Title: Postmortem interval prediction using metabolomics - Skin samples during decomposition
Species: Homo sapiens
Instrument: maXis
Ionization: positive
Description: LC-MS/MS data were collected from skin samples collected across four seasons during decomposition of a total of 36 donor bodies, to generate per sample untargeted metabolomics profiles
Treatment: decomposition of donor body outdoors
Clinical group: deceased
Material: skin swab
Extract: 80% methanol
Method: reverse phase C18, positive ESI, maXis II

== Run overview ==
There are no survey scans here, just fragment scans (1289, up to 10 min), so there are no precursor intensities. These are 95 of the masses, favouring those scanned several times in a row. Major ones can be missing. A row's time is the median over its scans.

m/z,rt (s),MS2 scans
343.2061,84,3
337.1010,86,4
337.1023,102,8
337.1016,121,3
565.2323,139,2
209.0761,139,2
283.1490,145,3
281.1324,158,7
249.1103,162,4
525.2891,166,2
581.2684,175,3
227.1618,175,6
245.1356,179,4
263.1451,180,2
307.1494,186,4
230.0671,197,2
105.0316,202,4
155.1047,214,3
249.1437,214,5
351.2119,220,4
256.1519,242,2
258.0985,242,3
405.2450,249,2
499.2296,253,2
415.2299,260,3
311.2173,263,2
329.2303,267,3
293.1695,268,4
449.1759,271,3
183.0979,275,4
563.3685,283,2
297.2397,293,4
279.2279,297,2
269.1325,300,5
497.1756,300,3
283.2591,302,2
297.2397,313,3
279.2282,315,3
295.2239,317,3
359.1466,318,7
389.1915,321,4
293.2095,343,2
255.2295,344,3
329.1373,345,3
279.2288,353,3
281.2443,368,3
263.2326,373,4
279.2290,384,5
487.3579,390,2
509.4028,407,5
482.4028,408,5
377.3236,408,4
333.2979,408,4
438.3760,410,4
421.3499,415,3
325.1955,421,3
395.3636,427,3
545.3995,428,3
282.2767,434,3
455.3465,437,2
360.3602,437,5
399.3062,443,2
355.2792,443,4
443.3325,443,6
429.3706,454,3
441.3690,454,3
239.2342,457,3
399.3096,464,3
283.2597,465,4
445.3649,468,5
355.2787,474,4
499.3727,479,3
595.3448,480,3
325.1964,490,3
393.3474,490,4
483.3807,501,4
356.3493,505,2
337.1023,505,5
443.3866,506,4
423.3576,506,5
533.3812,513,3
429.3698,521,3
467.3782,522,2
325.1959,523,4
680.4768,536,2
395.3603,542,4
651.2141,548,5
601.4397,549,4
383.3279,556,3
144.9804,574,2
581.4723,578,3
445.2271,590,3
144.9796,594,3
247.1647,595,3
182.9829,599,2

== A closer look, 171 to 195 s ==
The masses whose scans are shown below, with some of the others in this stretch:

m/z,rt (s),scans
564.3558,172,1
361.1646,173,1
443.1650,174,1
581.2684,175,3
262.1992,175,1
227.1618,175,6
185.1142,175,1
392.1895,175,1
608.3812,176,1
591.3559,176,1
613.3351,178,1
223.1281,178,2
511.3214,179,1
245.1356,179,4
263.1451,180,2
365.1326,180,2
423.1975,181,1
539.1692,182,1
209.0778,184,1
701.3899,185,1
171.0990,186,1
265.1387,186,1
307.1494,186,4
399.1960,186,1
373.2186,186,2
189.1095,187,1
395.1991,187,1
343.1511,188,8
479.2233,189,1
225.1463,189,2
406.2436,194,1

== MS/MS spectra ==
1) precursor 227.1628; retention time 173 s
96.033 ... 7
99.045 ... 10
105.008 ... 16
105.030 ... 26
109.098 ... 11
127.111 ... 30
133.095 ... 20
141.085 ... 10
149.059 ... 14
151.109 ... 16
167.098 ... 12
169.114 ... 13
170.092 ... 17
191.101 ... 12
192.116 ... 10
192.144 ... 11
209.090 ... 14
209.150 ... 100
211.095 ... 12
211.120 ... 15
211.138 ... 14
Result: Composition C13H23O3+; not identified further. This scan alone may not settle the call.

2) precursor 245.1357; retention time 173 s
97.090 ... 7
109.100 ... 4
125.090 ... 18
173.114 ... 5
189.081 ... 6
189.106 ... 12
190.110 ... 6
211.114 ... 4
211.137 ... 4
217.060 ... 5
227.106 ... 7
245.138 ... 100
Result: Tentative composition C12H21O5+. This scan alone may not settle the call.

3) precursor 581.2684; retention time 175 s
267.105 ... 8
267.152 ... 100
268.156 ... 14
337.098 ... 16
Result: Tentative composition C31H42NaO9+. This scan alone may not settle the call. Some main peaks are unassigned, so the spectrum may be mixed.

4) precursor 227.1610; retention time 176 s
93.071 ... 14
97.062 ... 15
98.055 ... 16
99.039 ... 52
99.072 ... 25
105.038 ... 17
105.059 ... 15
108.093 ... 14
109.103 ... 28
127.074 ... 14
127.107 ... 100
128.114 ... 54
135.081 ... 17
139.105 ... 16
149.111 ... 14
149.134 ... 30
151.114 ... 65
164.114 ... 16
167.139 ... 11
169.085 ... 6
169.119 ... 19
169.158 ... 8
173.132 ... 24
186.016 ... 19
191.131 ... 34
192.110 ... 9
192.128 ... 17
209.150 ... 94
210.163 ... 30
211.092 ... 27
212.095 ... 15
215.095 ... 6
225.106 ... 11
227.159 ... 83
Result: Precursor loses H2O to 209.150, 3 H2O to 173.132. By mass alone: 93.071 C7H9+. No confident formula. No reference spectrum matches.

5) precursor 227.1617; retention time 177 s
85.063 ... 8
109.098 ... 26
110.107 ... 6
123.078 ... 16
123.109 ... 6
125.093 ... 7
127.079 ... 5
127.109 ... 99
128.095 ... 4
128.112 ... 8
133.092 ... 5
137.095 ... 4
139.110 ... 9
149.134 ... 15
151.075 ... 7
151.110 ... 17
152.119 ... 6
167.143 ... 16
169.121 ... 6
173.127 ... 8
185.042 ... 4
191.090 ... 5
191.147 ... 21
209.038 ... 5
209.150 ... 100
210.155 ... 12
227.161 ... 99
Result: Precursor loses H2O to 209.150. No confident formula. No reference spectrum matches.

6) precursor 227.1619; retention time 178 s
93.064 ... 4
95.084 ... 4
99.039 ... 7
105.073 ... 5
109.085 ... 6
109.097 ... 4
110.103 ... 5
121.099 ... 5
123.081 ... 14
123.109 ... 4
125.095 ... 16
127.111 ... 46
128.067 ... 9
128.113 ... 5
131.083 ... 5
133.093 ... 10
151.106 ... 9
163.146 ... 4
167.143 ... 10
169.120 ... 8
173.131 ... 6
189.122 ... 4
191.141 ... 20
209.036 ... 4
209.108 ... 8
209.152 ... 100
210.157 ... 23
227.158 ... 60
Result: Precursor loses H2O to 209.152, 2 H2O to 191.141. Ranked ion formulas (unconfirmed): C13H23O3+, score 0.79. Under C13H23O3+: assigned product ions: 209.152 C13H21O2+, 173.131 C13H17+, 167.143 C11H19O+, 127.111 C8H15O+, 125.095 C8H13O+, 123.081 C8H11O+, 95.084 C7H11+. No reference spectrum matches.

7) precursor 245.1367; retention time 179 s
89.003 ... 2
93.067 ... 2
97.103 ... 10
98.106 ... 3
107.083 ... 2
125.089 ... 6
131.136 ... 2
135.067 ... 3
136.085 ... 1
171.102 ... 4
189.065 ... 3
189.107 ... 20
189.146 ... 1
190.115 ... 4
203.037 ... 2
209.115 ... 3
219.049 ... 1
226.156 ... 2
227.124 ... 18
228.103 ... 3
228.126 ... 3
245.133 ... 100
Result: Precursor loses 2 H2O to 209.115. No confident formula. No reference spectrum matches.

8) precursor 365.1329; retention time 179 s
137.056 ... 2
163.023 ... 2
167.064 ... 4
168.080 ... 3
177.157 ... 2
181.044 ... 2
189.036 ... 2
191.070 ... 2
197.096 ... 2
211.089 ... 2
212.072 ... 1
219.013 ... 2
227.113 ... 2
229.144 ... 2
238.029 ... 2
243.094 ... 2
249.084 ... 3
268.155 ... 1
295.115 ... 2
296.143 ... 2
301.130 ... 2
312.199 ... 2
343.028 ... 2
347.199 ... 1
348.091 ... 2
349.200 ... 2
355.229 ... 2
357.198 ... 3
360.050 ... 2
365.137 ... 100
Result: Tentative composition C20H22NaO5+. Another ion of the same compound would help confirm this.

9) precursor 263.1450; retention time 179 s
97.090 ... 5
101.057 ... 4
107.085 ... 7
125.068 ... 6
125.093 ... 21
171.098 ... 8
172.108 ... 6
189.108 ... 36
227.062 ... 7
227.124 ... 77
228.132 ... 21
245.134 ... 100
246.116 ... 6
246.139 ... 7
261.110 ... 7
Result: Tentative composition C12H23O6+. This scan alone may not settle the call.

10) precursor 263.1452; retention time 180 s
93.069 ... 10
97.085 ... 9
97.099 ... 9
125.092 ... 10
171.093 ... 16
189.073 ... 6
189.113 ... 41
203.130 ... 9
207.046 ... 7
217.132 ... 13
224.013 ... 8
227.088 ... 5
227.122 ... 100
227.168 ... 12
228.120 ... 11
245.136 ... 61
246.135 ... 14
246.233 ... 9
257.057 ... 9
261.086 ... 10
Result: Composition C12H23O6+; not identified further. This scan alone may not settle the call.

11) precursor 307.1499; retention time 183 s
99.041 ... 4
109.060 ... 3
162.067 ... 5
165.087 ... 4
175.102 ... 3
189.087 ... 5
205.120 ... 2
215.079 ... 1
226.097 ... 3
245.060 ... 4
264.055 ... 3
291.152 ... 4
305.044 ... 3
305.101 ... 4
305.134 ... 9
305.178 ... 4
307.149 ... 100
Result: Tentative composition C15H24NaO5+. Another ion of the same compound would help confirm this.

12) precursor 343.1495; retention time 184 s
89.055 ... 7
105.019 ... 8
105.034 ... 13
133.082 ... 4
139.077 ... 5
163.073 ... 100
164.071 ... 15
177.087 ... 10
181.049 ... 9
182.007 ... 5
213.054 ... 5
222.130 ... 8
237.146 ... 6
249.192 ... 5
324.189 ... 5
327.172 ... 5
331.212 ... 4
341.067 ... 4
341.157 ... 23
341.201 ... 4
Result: Composition C20H23O5+; not identified further. This scan alone may not settle the call. Some main peaks are unassigned, so the spectrum may be mixed.

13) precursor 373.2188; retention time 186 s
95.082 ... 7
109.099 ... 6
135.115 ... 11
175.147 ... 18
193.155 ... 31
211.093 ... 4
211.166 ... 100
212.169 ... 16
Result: Composition C19H33O7+; not identified further. This scan alone may not settle the call. Some main peaks are unassigned, so the spectrum may be mixed.

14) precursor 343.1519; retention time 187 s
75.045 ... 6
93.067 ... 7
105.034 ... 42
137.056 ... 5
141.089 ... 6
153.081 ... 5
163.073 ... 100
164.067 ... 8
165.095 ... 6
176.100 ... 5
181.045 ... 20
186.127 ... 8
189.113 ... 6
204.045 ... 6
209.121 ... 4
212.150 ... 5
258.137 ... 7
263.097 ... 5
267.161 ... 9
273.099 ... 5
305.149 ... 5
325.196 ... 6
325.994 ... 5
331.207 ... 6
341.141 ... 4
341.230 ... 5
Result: Composition C20H23O5+; not identified further. This scan alone may not settle the call. Some main peaks are unassigned, so the spectrum may be mixed.

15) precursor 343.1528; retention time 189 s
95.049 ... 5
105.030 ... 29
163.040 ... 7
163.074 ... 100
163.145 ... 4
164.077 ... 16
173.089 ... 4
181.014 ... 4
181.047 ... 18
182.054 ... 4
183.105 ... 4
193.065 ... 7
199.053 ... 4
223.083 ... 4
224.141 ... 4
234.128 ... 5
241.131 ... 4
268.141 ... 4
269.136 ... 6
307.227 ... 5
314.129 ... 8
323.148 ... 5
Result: Tentatively Di(propylene glycol) dibenzoate, CC(COCC(C)OC(=O)c1ccccc1)OC(=O)c1ccccc1 (C20H22O5, [M+H]+). Likely class: Benzene and substituted derivatives.
Chance of each structure for C20H22O5 [M+H]+: Di(propylene glycol) dibenzoate, CC(COCC(C)OC(=O)c1ccccc1)OC(=O)c1ccccc1 54%; 2-(2-benzoyloxypropoxy)propyl benzoate, CC(COC(=O)c1ccccc1)OCC(C)OC(=O)c1ccccc1 11%; 3-(3-benzoyloxypropoxy)propyl benzoate, O=C(OCCCOCCCOC(=O)c1ccccc1)c1ccccc1 8%; other 27%
Peak formulas, by exact mass: 95.049 C6H7O+; 163.040 C9H7O3+; 163.074 C10H11O2+; 181.014 C8H5O5+; 193.065 C14H9O+

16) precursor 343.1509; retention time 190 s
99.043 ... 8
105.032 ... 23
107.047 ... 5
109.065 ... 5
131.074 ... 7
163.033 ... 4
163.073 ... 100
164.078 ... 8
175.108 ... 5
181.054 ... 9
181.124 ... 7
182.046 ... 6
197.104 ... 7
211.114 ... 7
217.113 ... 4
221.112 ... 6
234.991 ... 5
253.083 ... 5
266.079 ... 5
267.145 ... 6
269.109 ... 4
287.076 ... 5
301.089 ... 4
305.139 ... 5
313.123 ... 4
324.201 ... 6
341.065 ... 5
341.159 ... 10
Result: Tentative composition C20H23O5+. Some main peaks are unassigned, so the spectrum may be mixed.

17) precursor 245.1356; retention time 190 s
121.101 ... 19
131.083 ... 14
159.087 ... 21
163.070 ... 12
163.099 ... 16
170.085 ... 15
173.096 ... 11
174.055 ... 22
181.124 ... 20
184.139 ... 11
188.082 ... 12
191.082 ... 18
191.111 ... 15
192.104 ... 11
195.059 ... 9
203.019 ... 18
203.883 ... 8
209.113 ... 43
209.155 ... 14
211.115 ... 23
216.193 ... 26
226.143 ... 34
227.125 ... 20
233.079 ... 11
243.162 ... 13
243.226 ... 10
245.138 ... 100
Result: Tentative composition C12H21O5+. This scan alone may not settle the call.

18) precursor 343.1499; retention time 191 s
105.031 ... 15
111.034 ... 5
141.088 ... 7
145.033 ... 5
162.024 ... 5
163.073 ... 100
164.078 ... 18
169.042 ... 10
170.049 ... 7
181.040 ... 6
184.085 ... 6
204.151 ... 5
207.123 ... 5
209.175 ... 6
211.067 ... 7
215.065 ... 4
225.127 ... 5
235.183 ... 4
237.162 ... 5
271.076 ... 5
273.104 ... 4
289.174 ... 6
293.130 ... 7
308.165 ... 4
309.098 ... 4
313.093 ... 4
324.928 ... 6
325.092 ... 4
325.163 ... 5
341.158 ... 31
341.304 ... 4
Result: Tentative composition C20H23O5+. Some main peaks are unassigned, so the spectrum may be mixed.

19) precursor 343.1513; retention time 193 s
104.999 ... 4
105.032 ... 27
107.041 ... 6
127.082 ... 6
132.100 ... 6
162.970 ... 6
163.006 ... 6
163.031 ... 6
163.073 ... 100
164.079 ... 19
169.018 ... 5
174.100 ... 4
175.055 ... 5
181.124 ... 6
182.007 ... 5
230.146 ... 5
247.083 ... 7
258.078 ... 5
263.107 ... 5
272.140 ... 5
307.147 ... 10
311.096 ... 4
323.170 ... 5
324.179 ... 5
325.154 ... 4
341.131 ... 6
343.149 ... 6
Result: Tentative composition C20H23O5+. Some main peaks are unassigned, so the spectrum may be mixed.

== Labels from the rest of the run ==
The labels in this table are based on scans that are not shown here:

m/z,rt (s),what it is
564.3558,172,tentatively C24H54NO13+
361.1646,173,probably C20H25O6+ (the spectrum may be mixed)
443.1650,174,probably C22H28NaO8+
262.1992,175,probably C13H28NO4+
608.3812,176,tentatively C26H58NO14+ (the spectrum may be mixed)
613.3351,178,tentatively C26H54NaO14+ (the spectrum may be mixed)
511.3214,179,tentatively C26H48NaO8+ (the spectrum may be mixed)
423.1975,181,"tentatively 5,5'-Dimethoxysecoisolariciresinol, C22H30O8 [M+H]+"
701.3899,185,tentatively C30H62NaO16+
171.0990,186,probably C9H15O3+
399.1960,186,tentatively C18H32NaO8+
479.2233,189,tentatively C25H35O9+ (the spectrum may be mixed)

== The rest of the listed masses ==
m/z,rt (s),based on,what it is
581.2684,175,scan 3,tentatively C31H42NaO9+ (the spectrum may be mixed)
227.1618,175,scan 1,probably C13H23O3+
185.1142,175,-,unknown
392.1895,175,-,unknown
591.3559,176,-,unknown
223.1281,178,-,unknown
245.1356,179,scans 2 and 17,tentatively C12H21O5+
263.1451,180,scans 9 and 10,tentatively C12H23O6+
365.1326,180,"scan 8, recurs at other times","tentatively C20H22NaO5+ (perhaps background, or a peak's tail)"
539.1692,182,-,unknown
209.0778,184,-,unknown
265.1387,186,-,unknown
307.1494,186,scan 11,tentatively C15H24NaO5+
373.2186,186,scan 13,probably C19H33O7+ (the spectrum may be mixed)
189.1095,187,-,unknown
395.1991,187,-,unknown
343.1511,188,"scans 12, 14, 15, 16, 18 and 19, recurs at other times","tentatively Di(propylene glycol) dibenzoate, C20H22O5 [M+H]+, usually a lab contaminant (perhaps background, or a peak's tail)"
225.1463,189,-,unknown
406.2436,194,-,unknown